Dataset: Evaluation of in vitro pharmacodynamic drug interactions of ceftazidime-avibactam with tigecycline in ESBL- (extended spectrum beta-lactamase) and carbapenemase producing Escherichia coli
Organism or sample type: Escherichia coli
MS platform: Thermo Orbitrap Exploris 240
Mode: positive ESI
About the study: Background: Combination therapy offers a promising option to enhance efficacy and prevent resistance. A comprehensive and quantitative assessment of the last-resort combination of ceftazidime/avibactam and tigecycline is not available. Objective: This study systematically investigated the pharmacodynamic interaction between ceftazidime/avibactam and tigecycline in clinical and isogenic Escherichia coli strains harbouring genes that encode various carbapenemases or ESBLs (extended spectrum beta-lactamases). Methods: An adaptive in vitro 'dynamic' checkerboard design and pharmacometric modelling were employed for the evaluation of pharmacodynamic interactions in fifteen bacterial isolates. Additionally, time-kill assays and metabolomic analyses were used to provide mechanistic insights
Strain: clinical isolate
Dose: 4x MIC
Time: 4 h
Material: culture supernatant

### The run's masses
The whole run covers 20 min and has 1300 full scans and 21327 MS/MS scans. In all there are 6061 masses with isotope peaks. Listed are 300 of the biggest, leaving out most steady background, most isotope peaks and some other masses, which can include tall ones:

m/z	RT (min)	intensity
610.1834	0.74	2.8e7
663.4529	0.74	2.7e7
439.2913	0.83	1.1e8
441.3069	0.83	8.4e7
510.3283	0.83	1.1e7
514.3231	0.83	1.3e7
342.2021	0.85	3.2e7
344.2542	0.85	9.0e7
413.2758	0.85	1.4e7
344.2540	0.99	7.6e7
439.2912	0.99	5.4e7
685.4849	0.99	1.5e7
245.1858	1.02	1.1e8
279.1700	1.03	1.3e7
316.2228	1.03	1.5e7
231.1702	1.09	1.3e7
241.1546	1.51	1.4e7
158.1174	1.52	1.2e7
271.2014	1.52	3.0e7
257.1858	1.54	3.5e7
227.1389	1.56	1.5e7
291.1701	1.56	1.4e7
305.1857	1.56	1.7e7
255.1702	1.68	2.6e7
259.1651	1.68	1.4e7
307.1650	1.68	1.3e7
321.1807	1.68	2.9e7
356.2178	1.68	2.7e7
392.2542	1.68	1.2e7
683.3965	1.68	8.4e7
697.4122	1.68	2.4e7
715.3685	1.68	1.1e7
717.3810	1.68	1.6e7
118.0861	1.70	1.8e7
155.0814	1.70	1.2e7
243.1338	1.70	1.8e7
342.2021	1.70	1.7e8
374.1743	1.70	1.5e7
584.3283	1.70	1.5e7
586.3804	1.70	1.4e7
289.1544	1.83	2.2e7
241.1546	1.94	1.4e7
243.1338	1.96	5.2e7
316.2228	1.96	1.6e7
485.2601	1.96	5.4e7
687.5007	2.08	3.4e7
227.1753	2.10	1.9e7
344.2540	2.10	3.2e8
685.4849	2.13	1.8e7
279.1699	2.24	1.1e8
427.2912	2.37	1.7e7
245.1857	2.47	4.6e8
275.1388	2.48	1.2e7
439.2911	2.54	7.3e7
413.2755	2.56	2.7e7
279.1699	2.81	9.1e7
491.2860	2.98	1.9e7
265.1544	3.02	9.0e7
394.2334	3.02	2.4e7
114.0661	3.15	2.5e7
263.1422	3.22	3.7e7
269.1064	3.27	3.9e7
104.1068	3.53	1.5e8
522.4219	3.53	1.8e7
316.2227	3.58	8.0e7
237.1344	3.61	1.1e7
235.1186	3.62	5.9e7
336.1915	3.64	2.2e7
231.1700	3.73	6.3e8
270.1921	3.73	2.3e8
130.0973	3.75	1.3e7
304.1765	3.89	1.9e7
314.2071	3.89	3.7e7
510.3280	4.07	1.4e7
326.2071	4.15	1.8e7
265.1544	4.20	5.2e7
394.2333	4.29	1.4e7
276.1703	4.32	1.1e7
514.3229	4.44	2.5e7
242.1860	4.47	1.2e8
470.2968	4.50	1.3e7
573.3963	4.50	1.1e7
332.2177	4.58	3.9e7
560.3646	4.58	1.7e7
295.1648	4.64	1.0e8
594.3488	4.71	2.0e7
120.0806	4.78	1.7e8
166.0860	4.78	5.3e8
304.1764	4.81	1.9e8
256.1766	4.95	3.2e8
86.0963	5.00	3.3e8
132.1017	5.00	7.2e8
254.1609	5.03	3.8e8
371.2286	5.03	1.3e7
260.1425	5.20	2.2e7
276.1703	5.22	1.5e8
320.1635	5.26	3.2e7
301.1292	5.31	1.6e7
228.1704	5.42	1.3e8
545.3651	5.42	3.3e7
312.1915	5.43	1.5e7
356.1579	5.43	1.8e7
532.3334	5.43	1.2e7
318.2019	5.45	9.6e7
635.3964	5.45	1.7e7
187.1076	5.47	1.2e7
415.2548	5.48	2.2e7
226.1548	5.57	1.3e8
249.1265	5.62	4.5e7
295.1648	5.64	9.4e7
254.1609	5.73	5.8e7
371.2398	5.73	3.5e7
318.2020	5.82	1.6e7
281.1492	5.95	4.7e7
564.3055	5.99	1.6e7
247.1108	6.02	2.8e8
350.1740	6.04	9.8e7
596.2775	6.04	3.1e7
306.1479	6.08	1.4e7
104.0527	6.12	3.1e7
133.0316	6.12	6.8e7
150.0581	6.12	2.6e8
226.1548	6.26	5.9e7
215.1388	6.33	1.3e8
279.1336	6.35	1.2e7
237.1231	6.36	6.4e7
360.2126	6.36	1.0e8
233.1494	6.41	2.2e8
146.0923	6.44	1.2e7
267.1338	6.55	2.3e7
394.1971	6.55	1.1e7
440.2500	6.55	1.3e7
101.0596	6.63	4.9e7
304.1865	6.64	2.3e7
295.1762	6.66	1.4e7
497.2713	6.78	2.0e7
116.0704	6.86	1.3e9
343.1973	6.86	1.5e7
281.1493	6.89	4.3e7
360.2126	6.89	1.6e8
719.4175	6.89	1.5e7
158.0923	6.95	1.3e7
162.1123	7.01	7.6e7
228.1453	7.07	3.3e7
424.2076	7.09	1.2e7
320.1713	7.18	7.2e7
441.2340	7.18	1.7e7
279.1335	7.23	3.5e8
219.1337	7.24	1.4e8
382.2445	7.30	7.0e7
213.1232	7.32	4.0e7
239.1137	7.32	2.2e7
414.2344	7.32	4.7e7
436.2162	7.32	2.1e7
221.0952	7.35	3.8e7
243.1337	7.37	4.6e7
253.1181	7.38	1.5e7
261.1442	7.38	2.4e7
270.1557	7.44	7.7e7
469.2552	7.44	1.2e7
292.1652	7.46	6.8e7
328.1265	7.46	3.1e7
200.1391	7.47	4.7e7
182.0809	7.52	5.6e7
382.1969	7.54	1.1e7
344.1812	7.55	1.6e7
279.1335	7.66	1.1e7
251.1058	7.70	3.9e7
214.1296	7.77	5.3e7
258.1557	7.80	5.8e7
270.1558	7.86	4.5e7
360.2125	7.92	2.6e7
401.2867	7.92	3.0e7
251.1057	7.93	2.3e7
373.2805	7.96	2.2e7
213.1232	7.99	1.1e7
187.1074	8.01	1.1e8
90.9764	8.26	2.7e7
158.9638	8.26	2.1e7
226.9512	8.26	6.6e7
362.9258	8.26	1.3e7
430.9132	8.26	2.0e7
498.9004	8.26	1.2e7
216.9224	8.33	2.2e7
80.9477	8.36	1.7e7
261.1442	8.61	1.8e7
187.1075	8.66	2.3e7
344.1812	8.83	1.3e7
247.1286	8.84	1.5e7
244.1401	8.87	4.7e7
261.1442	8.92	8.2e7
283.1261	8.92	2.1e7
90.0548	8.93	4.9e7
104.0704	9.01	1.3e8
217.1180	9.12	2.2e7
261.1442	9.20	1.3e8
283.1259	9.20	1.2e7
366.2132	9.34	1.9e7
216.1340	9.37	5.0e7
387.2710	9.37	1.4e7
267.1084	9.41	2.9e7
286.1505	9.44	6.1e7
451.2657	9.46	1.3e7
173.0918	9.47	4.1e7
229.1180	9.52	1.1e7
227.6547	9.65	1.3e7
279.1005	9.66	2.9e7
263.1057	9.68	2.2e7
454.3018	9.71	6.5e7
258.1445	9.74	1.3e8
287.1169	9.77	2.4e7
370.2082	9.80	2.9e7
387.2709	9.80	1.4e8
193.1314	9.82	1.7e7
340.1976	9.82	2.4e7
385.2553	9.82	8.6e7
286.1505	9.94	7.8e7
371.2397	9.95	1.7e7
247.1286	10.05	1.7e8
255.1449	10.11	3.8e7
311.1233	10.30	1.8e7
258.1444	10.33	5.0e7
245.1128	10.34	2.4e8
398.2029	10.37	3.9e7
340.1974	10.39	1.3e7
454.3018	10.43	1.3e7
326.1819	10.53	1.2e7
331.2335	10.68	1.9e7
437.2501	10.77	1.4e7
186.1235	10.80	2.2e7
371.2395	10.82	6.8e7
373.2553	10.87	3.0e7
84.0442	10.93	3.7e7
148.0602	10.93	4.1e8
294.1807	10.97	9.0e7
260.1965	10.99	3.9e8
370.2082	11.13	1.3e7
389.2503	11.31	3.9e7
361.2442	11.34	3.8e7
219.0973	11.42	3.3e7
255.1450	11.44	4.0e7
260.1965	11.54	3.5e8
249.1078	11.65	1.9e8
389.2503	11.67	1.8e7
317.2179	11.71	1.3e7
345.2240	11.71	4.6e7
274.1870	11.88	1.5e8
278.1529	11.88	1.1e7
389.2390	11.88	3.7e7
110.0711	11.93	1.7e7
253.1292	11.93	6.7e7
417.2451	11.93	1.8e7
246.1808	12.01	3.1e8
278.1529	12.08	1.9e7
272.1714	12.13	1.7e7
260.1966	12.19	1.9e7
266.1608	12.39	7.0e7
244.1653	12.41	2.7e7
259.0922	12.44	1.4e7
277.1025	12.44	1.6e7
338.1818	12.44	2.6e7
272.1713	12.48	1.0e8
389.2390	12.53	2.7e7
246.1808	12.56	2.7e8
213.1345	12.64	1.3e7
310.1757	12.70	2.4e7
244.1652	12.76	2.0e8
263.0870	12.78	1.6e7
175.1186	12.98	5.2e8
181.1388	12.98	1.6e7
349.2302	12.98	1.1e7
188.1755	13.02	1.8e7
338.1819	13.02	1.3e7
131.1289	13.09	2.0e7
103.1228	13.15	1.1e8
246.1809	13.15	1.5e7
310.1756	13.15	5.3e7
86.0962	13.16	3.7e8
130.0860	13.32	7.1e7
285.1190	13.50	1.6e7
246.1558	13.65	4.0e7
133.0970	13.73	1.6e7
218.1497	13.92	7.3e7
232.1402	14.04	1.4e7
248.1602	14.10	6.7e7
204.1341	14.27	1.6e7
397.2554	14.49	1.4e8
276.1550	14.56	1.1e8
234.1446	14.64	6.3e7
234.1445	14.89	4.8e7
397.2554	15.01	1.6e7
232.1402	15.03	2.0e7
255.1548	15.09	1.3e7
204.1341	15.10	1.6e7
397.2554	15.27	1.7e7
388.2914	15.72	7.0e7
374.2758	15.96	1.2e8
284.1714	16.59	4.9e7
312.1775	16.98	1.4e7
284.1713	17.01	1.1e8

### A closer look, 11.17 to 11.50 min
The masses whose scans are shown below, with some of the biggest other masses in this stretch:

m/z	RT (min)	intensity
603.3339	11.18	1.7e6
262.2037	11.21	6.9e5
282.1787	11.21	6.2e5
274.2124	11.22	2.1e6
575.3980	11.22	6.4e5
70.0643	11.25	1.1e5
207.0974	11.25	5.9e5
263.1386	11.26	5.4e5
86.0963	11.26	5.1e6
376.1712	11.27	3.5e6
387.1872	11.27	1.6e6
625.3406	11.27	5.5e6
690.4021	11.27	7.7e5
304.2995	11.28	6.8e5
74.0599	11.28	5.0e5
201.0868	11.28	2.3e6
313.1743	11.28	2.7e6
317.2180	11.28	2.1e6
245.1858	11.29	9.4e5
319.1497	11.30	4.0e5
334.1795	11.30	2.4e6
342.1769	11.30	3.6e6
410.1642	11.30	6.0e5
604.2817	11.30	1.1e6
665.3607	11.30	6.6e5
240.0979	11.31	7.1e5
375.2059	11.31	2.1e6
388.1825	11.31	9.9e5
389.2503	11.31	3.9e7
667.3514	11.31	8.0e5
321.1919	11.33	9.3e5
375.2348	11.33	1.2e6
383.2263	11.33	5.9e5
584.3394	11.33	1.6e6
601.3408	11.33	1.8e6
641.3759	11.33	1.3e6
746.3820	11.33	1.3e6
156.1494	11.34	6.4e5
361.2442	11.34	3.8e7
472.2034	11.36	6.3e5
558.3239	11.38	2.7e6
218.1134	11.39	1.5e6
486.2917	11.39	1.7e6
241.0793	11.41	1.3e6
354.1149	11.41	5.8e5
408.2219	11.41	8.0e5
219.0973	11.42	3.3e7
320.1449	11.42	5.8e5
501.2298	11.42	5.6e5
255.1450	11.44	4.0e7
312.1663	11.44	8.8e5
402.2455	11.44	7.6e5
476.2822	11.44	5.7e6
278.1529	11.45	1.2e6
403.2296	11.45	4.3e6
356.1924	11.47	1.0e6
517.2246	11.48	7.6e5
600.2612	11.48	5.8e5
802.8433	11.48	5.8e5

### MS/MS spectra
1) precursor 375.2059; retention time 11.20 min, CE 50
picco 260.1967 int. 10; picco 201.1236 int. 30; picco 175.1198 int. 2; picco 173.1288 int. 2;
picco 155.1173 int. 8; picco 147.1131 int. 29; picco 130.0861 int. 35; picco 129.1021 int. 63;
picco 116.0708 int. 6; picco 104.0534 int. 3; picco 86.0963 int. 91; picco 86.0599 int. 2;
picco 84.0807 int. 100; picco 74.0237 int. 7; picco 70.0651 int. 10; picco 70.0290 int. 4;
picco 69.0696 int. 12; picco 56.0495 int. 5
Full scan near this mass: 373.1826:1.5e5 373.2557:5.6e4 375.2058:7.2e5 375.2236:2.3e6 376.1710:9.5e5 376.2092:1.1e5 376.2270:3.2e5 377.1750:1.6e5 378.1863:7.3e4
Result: C16H31N4O4S+; most likely C16H30N4O4S as [M+H]+. No structure assigned. (p = 0.92) Likely class: Carboxylic acids and derivatives. A better scan would help confirm this. The spectrum may be mixed.
Peak formulas, by exact mass:
- 56.0495 C3H6N+
- 69.0696 C5H9+
- 70.0290 C3H4NO+
- 70.0651 C4H8N+
- 74.0237 C2H4NO2+
- 84.0807 C5H10N+
- 86.0963 C5H12N+
- 116.0708 C5H10NO2+
- 129.1021 C6H13N2O+
- 130.0861 C6H12NO2+
- 147.1131 C6H15N2O2+
- 155.1173 C8H15N2O+
- 201.1236 C9H17N2O3+
- 260.1967 C12H26N3O3+
Possible structures for C16H30N4O4S [M+H]+ (probability):
- Met-Lys-Pro, CSCCC(N)C(=O)NC(CCCCN)C(=O)N1CCCC1C(=O)O: 39%
- other: 61%

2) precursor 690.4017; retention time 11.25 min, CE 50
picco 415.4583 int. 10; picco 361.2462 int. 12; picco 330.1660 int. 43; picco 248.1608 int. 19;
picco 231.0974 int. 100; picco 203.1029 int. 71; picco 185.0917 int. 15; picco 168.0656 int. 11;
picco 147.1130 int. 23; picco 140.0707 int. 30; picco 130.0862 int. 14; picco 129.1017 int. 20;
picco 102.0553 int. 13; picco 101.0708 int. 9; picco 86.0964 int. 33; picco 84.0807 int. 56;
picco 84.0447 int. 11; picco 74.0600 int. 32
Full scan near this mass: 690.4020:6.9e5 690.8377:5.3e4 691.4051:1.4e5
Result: C30H56N7O11+; most likely C30H55N7O11 as [M+H]+. No structure assigned. (p = 0.89). Likely class: Carboxylic acids and derivatives.
Peak formulas, by exact mass:
- 74.0600 C3H8NO+
- 84.0447 C4H6NO+
- 84.0807 C5H10N+
- 86.0964 C5H12N+
- 101.0708 C4H9N2O+
- 102.0553 C4H8NO2+
- 129.1017 C6H13N2O+
- 130.0862 C6H12NO2+
- 140.0707 C7H10NO2+
- 147.1130 C6H15N2O2+
- 168.0656 C8H10NO3+
- 185.0917 C8H13N2O3+
- 231.0974 C9H15N2O5+
- 330.1660 C14H24N3O6+

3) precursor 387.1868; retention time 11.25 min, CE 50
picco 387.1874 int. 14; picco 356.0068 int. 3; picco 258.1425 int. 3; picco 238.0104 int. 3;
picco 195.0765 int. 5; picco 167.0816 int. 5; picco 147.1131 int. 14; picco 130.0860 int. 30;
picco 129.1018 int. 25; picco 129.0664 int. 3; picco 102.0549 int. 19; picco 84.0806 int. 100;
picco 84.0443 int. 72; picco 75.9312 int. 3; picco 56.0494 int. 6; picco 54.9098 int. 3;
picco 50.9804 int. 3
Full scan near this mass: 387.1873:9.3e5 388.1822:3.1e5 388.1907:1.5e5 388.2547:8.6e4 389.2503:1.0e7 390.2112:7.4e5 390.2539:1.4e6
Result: C16H27N4O7+; most likely C16H28N4O8 as [M+H-H2O]+. No structure assigned. (p = 0.86).
Peak formulas, by exact mass:
- 56.0494 C3H6N+
- 84.0443 C4H6NO+
- 84.0806 C5H10N+
- 102.0549 C4H8NO2+
- 129.1018 C6H13N2O+
- 130.0860 C6H12NO2+
- 147.1131 C6H15N2O2+
- 167.0816 C8H11N2O2+
- 195.0765 C9H11N2O3+
- 387.1874 precursor
Possible structures (probability):
- NCCCCC(NC(=O)C1CCC(=O)N1)C(=O)NC(CCC(=O)O)C(=O)O as [M+H]+ (in silico): 7%
- PyroGlu-Glu-Lys, NCCCCC(NC(=O)C(CCC(=O)O)NC(=O)C1CCC(=O)N1)C(=O)O as [M+H]+: 4%
- Glu-Lys-Glu, NCCCCC(NC(=O)C(N)CCC(=O)O)C(=O)NC(CCC(=O)O)C(=O)O as [M+H-H2O]+: 3%
- other: 86%

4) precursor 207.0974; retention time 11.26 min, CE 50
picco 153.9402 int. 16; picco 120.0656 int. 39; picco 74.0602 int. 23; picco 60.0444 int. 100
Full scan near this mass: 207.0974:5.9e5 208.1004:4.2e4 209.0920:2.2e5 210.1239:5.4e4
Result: The ion is C7H15N2O5+. (p = 1.00). Likely class: Carboxylic acids and derivatives.
Peak formulas, by exact mass:
- 60.0444 C2H6NO+
- 74.0602 C3H8NO+
- 120.0656 C4H10NO3+ loss of C3H5NO2
Possible structures for C7H14N2O5 [M+H]+ (probability):
- Serinylthreonine, CC(O)C(NC(=O)C(N)CO)C(=O)O: 6%
- 2-amino-3-[(2S)-2-amino-3-hydroxypropanoyl]oxybutanoic acid, CC(OC(=O)C(N)CO)C(N)C(=O)O: 4%
- other: 90%

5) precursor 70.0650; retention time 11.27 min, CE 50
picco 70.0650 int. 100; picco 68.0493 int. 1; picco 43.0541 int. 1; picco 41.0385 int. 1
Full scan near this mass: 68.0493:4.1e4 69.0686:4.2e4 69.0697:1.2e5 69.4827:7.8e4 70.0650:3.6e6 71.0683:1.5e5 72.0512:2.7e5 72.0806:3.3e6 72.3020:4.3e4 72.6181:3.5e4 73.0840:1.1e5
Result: The ion is C4H8N+. May be an in-source fragment. (p = 0.99).
Peak formulas, by exact mass:
- 41.0385 C3H5+ loss of CH3N
- 43.0541 C3H7+ loss of HCN
- 70.0650 precursor

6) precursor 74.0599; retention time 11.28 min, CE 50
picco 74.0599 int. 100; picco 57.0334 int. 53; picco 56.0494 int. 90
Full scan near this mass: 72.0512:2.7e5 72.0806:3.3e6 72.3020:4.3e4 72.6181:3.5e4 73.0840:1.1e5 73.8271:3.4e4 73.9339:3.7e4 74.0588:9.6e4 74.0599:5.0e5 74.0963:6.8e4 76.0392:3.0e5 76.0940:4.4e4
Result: C3H8NO+; most likely C3H7NO as [M+H]+. No structure assigned. (p = 0.89).
Peak formulas, by exact mass:
- 56.0494 C3H6N+ loss of H2O
- 57.0334 C3H5O+ loss of NH3
- 74.0599 precursor
Possible structures for C3H7NO [M+H]+ (probability):
- Aminoacetone, CC(=O)CN: 39%
- Propanamide, CCC(N)=O: 9%
- 2-aminoprop-2-en-1-ol, C=C(N)CO: 3%
- other: 49%

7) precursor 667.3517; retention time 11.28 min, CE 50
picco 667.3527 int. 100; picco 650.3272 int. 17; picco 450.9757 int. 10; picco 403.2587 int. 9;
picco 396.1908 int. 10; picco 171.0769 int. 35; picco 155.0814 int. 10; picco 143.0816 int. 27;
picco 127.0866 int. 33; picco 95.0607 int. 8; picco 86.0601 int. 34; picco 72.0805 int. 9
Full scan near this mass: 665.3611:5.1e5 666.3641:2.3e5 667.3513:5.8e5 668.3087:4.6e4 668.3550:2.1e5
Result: Ranked ion formulas (unconfirmed): C30H52N4NaO11+, score 0.18. Low-mass fragments fit 155.0814 C7H11N2O2+, 143.0816 C6H11N2O2+, 127.0866 C6H11N2O+, 95.0607 C5H7N2+, 86.0601 C4H8NO+, 72.0805 C4H10N+.

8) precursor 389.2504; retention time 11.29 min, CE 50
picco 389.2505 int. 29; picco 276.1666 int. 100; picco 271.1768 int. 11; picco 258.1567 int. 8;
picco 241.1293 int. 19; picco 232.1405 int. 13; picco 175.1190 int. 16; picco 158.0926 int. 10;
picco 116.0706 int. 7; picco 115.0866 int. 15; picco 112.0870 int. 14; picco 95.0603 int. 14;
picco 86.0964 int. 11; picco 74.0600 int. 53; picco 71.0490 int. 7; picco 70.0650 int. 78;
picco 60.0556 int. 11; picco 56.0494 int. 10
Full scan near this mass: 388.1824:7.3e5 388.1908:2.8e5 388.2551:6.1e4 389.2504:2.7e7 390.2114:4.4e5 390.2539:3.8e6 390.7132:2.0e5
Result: Tentatively threonylisoleucylarginine, CCC(C)C(NC(=O)C(N)C(C)O)C(=O)NC(CCCN=C(N)N)C(=O)O or a related isomer (C16H32N6O5, [M+H]+). (p = 0.51). Likely class: Polypeptides.
Peak formulas, by exact mass:
- 56.0494 C3H6N+
- 70.0650 C4H8N+
- 71.0490 C4H7O+
- 74.0600 C3H8NO+
- 86.0964 C5H12N+
- 95.0603 C5H7N2+
- 112.0870 C5H10N3+
- 115.0866 C5H11N2O+
- 116.0706 C5H10NO2+
- 158.0926 C6H12N3O2+
- 175.1190 C6H15N4O2+
- 232.1405 C8H18N5O3+
- 241.1293 C10H17N4O3+
- 258.1567 C10H20N5O3+
- 271.1768 C12H23N4O3+
- 276.1666 C10H22N5O4+
- 389.2505 precursor

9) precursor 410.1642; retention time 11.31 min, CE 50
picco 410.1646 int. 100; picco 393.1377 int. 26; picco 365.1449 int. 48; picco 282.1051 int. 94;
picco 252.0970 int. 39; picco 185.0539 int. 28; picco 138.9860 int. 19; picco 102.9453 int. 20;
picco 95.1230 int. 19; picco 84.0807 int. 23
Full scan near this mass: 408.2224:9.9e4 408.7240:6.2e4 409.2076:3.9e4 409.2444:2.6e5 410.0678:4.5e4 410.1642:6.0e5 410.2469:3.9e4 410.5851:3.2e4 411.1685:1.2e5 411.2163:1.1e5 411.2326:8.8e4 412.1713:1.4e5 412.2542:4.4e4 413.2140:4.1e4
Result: C15H25N5NaO7+; most likely C15H25N5O7 as [M+Na]+. No structure assigned. (p = 0.89).
Peak formulas, by exact mass:
- 84.0807 C5H10N+
- 185.0539 C5H10N2NaO4+
- 252.0970 C11H14N3O4+
- 393.1377 C15H22N4NaO7+ loss of NH3
- 410.1646 precursor

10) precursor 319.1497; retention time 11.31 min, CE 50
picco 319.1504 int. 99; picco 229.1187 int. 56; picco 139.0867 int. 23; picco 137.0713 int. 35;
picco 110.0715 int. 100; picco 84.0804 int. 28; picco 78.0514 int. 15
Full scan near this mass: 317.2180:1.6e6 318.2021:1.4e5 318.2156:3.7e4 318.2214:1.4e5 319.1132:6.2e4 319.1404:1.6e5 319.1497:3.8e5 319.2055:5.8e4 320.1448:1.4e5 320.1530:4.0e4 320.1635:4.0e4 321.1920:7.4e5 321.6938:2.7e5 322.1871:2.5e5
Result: Mass differences fit C6H12O6 to 139.0867. Low-mass fragments fit 139.0867 C7H11N2O+, 137.0713 C7H9N2O+, 110.0715 C5H8N3+, 84.0804 C5H10N+. Commonly read as 110.0715 (histidine immonium), 84.0804 (lysine or pipecolate immonium), though other structures fit.

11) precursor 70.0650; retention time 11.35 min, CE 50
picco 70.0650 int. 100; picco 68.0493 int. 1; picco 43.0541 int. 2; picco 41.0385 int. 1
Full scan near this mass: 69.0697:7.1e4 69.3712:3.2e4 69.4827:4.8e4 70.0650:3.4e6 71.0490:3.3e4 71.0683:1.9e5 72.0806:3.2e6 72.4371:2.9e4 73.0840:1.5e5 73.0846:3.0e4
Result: The ion is C4H8N+. May be an in-source fragment. (p = 0.99).
Peak formulas, by exact mass:
- 41.0385 C3H5+ loss of CH3N
- 43.0541 C3H7+ loss of HCN
- 70.0650 precursor

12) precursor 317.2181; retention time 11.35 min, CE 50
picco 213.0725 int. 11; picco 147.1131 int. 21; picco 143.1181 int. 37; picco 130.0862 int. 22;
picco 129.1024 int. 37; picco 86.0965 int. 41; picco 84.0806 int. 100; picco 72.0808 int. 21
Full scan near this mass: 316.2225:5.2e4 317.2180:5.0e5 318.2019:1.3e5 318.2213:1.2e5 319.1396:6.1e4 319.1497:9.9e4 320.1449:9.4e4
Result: Tentatively glycylisoleucyllysine, CCC(C)C(NC(=O)CN)C(=O)NC(CCCCN)C(=O)O or a related isomer (C14H28N4O4, [M+H]+). (p = 0.51). Likely class: Polypeptides.
Peak formulas, by exact mass:
- 72.0808 C4H10N+
- 84.0806 C5H10N+
- 86.0965 C5H12N+
- 129.1024 C6H13N2O+
- 130.0862 C6H12NO2+
- 143.1181 C7H15N2O+
- 147.1131 C6H15N2O2+
Possible structures for C14H28N4O4 [M+H]+ (probability):
- glycylisoleucyllysine, CCC(C)C(NC(=O)CN)C(=O)NC(CCCCN)C(=O)O: 9%
- glycylleucyllysine, CC(C)CC(NC(=O)CN)C(=O)NC(CCCCN)C(=O)O: 4%
- other: 87%

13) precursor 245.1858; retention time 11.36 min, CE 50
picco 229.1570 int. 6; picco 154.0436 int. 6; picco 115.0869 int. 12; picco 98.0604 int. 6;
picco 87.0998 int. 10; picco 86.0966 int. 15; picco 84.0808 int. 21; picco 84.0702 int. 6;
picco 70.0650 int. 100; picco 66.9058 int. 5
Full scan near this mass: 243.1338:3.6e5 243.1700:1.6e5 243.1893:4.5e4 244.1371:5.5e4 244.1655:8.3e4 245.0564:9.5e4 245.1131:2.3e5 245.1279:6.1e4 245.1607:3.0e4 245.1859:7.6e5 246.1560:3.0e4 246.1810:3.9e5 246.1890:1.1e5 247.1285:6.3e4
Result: The ion is C12H25N2O3+. (p = 1.00).
Peak formulas, by exact mass:
- 70.0650 C4H8N+
- 84.0808 C5H10N+
- 86.0966 C5H12N+
- 98.0604 C5H8NO+
- 115.0869 C5H11N2O+

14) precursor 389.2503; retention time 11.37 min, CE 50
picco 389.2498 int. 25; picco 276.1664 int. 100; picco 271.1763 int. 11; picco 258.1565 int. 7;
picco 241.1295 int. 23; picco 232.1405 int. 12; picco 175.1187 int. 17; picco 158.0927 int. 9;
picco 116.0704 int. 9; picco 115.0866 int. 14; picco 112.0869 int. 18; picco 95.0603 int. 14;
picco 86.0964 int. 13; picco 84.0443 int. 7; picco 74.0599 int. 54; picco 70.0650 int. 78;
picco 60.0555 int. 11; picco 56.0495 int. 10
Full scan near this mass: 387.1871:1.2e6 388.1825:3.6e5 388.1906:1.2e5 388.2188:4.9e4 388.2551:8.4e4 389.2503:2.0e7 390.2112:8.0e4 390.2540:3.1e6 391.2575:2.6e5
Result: Tentatively threonylisoleucylarginine, CCC(C)C(NC(=O)C(N)C(C)O)C(=O)NC(CCCN=C(N)N)C(=O)O or a related isomer (C16H32N6O5, [M+H]+). (p = 0.51). Likely class: Polypeptides.
Peak formulas, by exact mass:
- 56.0495 C3H6N+
- 70.0650 C4H8N+
- 74.0599 C3H8NO+
- 84.0443 C4H6NO+
- 86.0964 C5H12N+
- 95.0603 C5H7N2+
- 112.0869 C5H10N3+
- 115.0866 C5H11N2O+
- 116.0704 C5H10NO2+
- 158.0927 C6H12N3O2+
- 175.1187 C6H15N4O2+
- 232.1405 C8H18N5O3+
- 241.1295 C10H17N4O3+
- 258.1565 C10H20N5O3+
- 271.1763 C12H23N4O3+
- 276.1664 C10H22N5O4+
- 389.2498 precursor

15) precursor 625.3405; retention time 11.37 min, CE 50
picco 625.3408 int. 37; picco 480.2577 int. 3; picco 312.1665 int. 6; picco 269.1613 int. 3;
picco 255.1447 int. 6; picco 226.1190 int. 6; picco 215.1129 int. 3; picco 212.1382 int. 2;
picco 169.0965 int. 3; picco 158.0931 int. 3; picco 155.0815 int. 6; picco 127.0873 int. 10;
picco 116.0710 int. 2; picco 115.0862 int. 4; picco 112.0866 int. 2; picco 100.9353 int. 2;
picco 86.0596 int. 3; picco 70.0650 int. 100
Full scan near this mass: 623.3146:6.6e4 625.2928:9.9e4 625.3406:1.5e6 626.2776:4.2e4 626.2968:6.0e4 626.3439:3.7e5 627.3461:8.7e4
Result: The ion is C26H45N10O8+. (p = 0.98). Likely class: Polypeptides.
Peak formulas, by exact mass:
- 70.0650 C4H8N+
- 127.0873 C6H11N2O+
- 155.0815 C7H11N2O2+
- 226.1190 C10H16N3O3+
- 255.1447 C11H19N4O3+
- 312.1665 C13H22N5O4+
- 625.3408 precursor

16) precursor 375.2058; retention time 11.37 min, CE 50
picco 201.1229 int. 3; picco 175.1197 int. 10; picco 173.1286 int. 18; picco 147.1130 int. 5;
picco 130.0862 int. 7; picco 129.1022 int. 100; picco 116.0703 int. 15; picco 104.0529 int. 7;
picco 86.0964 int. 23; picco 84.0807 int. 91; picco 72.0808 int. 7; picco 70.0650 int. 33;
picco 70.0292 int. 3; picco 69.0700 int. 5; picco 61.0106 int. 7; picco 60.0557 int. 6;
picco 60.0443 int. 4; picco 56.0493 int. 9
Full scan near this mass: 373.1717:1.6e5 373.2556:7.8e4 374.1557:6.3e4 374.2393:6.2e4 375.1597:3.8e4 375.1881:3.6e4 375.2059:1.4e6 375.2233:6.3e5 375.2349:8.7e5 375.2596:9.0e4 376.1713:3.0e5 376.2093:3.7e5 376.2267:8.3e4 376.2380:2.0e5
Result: C16H31N4O4S+; most likely C16H30N4O4S as [M+H]+. No structure assigned. (p = 0.92) Likely class: Carboxylic acids and derivatives. A better scan would help confirm this. The spectrum may be mixed.
Peak formulas, by exact mass:
- 56.0493 C3H6N+
- 61.0106 C2H5S+
- 69.0700 C5H9+
- 70.0650 C4H8N+
- 72.0808 C4H10N+
- 84.0807 C5H10N+
- 86.0964 C5H12N+
- 104.0529 C4H10NS+
- 116.0703 C5H10NO2+
- 129.1022 C6H13N2O+
- 130.0862 C6H12NO2+
- 147.1130 C6H15N2O2+
- 173.1286 C8H17N2O2+
- 175.1197 C6H15N4O2+
Possible structures for C16H30N4O4S [M+H]+ (probability):
- Met-Lys-Pro, CSCCC(N)C(=O)NC(CCCCN)C(=O)N1CCCC1C(=O)O: 39%
- other: 61%

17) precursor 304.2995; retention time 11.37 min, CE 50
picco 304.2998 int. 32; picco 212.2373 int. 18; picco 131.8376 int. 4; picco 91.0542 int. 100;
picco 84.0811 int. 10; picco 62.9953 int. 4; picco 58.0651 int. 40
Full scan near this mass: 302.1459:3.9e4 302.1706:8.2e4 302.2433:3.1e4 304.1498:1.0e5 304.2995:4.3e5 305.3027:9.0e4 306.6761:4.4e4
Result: The ion is C21H38N+. (p = 1.00). Likely class: Benzene and substituted derivatives.
Peak formulas, by exact mass:
- 58.0651 C3H8N+
- 84.0811 C5H10N+
- 91.0542 C7H7+
- 212.2373 C14H30N+ loss of C7H8
- 304.2998 precursor

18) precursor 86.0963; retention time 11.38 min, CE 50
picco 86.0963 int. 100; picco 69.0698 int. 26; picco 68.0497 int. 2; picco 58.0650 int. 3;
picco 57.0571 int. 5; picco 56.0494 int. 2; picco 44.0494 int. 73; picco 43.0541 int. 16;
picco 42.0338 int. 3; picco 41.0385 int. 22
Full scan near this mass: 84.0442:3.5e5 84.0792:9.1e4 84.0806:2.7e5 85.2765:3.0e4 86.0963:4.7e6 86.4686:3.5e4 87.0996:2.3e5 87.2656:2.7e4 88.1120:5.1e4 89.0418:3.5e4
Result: The ion is C5H12N+. (p = 1.00).
Peak formulas, by exact mass:
- 41.0385 C3H5+ loss of C2H7N
- 43.0541 C3H7+ loss of C2H5N
- 44.0494 C2H6N+ loss of C3H6
- 58.0650 C3H8N+ loss of C2H4
- 69.0698 C5H9+ loss of NH3
- 86.0963 precursor

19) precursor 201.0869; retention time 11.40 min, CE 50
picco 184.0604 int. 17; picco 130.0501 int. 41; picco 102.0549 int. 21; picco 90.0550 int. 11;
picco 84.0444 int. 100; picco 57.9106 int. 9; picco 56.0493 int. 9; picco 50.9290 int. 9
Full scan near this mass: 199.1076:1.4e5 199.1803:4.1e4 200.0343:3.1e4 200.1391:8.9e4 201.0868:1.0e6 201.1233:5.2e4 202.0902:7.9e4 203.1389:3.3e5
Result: The ion is C8H13N2O4+. (p = 1.00). Likely class: Carboxylic acids and derivatives.
Peak formulas, by exact mass:
- 56.0493 C3H6N+
- 84.0444 C4H6NO+
- 90.0550 C3H8NO2+
- 102.0549 C4H8NO2+ loss of C4H5NO2
- 130.0501 C5H8NO3+ loss of C3H5NO
- 184.0604 C8H10NO4+ loss of NH3
Possible structures (probability):
- Alanine glutamate, CC(N)C(=O)NC(CCC(=O)O)C(=O)O as [M+H-H2O]+: 24%
- r-glutamyl alanine, CC(NC(=O)C(N)CCC(=O)O)C(=O)O as [M+H-H2O]+: 7%
- 2-amino-5-oxo-5-(prop-2-enoylamino)pentanoic acid, C=CC(=O)NC(=O)CCC(N)C(=O)O as [M+H]+: 4%
- other: 65%

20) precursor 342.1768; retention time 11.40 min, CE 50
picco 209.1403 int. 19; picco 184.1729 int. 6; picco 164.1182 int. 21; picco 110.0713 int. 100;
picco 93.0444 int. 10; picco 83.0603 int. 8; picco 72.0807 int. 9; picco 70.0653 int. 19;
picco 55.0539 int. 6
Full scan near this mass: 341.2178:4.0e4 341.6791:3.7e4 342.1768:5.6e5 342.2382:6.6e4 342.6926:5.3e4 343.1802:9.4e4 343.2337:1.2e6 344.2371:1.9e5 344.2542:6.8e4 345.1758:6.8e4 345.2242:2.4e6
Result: C14H24N5O5+; most likely C14H23N5O5 as [M+H]+. No structure assigned. (p = 0.99). Likely class: Polypeptides.
Peak formulas, by exact mass:
- 55.0539 C4H7+
- 70.0653 C4H8N+
- 72.0807 C4H10N+
- 83.0603 C4H7N2+
- 93.0444 C5H5N2+
- 110.0713 C5H8N3+
- 164.1182 C9H14N3+
- 209.1403 C10H17N4O+
Possible structures for C14H23N5O5 [M+H]+ (probability):
- CC(C)C(NC(=O)C(N)Cc1cnc[nH]1)C(=O)NC(CO)C(=O)O: 48%
- other: 52%

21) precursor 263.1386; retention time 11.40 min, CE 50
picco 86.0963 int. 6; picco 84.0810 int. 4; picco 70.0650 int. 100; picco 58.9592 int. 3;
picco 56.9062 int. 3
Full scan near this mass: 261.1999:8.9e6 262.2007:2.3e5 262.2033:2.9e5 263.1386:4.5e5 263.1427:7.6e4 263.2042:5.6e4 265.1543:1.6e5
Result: C14H19N2O3+; most likely C14H18N2O3 as [M+H]+. No structure assigned. (p = 0.88).
Peak formulas, by exact mass:
- 70.0650 C4H8N+
- 86.0963 C5H12N+

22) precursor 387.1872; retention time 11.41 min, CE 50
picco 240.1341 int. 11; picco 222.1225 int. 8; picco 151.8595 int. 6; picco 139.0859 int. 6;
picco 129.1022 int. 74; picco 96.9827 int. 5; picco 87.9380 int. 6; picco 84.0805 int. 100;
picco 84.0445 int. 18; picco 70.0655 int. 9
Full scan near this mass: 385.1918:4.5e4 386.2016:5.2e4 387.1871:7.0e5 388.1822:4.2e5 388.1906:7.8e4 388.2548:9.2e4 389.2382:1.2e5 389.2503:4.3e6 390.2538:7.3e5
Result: C16H27N4O7+; most likely C16H28N4O8 as [M+H-H2O]+. No structure assigned. (p = 0.90).
Peak formulas, by exact mass:
- 70.0655 C4H8N+
- 84.0445 C4H6NO+
- 84.0805 C5H10N+
- 129.1022 C6H13N2O+
- 139.0859 C7H11N2O+
- 240.1341 C11H18N3O3+
Possible structures (probability):
- NCCCCC(NC(=O)C1CCC(=O)N1)C(=O)NC(CCC(=O)O)C(=O)O as [M+H]+ (in silico): 7%
- PyroGlu-Glu-Lys, NCCCCC(NC(=O)C(CCC(=O)O)NC(=O)C1CCC(=O)N1)C(=O)O as [M+H]+: 4%
- Glu-Lys-Glu, NCCCCC(NC(=O)C(N)CCC(=O)O)C(=O)NC(CCC(=O)O)C(=O)O as [M+H-H2O]+: 3%
- other: 86%

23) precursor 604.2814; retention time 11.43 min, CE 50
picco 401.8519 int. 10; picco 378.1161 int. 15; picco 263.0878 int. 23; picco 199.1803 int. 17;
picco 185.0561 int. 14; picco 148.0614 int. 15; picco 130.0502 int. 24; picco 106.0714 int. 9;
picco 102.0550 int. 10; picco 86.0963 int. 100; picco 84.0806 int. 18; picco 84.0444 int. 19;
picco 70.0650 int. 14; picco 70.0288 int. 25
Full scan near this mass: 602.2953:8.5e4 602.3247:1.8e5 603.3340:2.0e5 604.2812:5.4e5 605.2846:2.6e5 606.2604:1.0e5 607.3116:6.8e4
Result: C25H42N5O12+; most likely C25H41N5O12 as [M+H]+. No structure assigned. (p = 0.99). Likely class: Polypeptides.
Peak formulas, by exact mass:
- 70.0288 C3H4NO+
- 70.0650 C4H8N+
- 84.0444 C4H6NO+
- 84.0806 C5H10N+
- 86.0963 C5H12N+
- 102.0550 C4H8NO2+
- 130.0502 C5H8NO3+
- 148.0614 C6H6N5+
- 185.0561 C7H9N2O4+
- 199.1803 C11H23N2O+
- 263.0878 C9H15N2O7+
- 378.1161 C15H22O11+•

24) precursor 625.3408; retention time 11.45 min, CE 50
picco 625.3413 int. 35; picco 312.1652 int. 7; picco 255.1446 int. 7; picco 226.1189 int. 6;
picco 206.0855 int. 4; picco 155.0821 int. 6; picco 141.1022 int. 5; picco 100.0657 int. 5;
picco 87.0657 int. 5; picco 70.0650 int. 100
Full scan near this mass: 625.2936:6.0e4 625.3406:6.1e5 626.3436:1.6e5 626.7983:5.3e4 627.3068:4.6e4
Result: The ion is C26H45N10O8+. (p = 0.98). Likely class: Polypeptides.
Peak formulas, by exact mass:
- 70.0650 C4H8N+
- 141.1022 C7H13N2O+
- 155.0821 C7H11N2O2+
- 226.1189 C10H16N3O3+
- 312.1652 C12H26NO8+
- 625.3413 precursor

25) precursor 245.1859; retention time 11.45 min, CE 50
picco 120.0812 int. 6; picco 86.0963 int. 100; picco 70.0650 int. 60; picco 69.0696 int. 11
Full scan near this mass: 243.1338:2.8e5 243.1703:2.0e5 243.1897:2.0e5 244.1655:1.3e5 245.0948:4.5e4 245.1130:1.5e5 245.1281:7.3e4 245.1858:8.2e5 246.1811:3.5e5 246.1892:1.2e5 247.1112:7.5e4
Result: C12H25N2O3+; most likely C12H24N2O3 as [M+H]+. No structure assigned. (p = 0.94). Likely class: Carboxylic acids and derivatives.
Peak formulas, by exact mass:
- 69.0696 C5H9+
- 70.0650 C4H8N+
- 86.0963 C5H12N+
- 120.0812 C8H10N+

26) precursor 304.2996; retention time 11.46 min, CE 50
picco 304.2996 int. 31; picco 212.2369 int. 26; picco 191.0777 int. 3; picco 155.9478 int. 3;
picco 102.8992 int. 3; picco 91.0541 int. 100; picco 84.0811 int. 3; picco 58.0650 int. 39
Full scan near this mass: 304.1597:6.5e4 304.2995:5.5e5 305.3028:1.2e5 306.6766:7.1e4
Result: The ion is C21H38N+. (p = 1.00). Likely class: Benzene and substituted derivatives.
Peak formulas, by exact mass:
- 58.0650 C3H8N+
- 91.0541 C7H7+
- 212.2369 C14H30N+ loss of C7H8
- 304.2996 precursor

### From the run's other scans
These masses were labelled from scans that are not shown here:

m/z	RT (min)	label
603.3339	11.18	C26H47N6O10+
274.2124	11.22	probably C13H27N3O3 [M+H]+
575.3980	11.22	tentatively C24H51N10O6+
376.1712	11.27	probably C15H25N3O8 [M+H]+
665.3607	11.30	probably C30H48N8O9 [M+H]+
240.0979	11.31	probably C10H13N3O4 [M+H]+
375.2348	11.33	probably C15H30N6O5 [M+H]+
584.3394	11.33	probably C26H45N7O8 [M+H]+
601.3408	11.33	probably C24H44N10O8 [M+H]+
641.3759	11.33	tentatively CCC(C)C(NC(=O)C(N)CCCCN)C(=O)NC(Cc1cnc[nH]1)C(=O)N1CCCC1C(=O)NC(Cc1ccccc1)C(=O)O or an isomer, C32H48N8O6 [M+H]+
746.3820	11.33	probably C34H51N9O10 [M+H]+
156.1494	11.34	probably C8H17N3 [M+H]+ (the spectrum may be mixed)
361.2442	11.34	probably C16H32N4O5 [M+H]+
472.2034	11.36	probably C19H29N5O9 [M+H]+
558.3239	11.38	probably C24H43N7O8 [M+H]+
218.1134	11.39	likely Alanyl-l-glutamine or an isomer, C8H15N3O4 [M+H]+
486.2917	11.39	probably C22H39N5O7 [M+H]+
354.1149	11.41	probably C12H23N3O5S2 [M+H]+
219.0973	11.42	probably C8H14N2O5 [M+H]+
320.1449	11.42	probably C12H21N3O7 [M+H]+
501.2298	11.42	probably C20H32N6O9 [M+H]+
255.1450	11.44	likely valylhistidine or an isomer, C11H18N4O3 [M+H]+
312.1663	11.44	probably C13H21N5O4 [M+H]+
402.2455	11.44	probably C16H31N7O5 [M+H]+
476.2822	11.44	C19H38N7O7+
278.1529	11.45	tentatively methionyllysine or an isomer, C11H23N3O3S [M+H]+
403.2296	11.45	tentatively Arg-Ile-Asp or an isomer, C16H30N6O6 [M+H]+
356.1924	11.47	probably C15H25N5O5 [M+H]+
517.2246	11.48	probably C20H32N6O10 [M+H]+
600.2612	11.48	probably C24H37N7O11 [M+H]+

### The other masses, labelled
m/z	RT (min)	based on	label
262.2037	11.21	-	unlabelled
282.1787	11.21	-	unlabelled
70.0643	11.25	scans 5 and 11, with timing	C4H8N+, probably an in-source fragment of the molecule that gives 625.3406 (C26H45N10O8+)
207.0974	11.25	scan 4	C7H15N2O5+
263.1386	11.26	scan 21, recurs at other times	probably C14H18N2O3 [M+H]+ (perhaps background, or a peak's tail)
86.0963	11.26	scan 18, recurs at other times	C5H12N+ (perhaps background, or a peak's tail)
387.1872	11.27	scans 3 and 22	probably C16H28N4O8 [M+H-H2O]+
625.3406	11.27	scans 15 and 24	C26H45N10O8+
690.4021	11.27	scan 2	probably C30H55N7O11 [M+H]+
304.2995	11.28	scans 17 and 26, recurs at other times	C21H38N+ (perhaps background, or a peak's tail)
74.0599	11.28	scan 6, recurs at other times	probably C3H7NO [M+H]+ (perhaps background, or a peak's tail)
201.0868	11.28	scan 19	C8H13N2O4+
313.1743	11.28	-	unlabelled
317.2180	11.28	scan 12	tentatively glycylisoleucyllysine or an isomer, C14H28N4O4 [M+H]+
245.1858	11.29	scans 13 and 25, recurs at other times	probably C12H24N2O3 [M+H]+ (perhaps background, or a peak's tail)
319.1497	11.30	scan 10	unlabelled
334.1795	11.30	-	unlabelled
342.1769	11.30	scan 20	probably C14H23N5O5 [M+H]+
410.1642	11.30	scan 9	probably C15H25N5O7 [M+Na]+
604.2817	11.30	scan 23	probably C25H41N5O12 [M+H]+
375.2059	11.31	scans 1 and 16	probably C16H30N4O4S [M+H]+ (the spectrum may be mixed)
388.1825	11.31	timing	probably [M+H]+ of the molecule that gives 410.1642 (C15H25N5O7)
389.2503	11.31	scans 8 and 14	tentatively threonylisoleucylarginine or an isomer, C16H32N6O5 [M+H]+
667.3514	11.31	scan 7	unlabelled
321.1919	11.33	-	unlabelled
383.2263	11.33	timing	probably [M+Na]+ of the molecule that gives 361.2442 (C16H32N4O5)
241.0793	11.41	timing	probably [M+Na]+ of the molecule that gives 219.0973 (C8H14N2O5)
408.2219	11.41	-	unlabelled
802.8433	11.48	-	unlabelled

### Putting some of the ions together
- At 11.30 min, 2 masses probably come from one molecule, C15H25N5O7: 410.1642 [M+Na]+ and 388.1825 [M+H]+.
- At 11.34 min, 2 masses probably come from one molecule, C16H32N4O5: 361.2442 [M+H]+ and 383.2263 [M+Na]+.
- At 11.42 min, 2 masses probably come from one molecule, C8H14N2O5: 219.0973 [M+H]+ and 241.0793 [M+Na]+.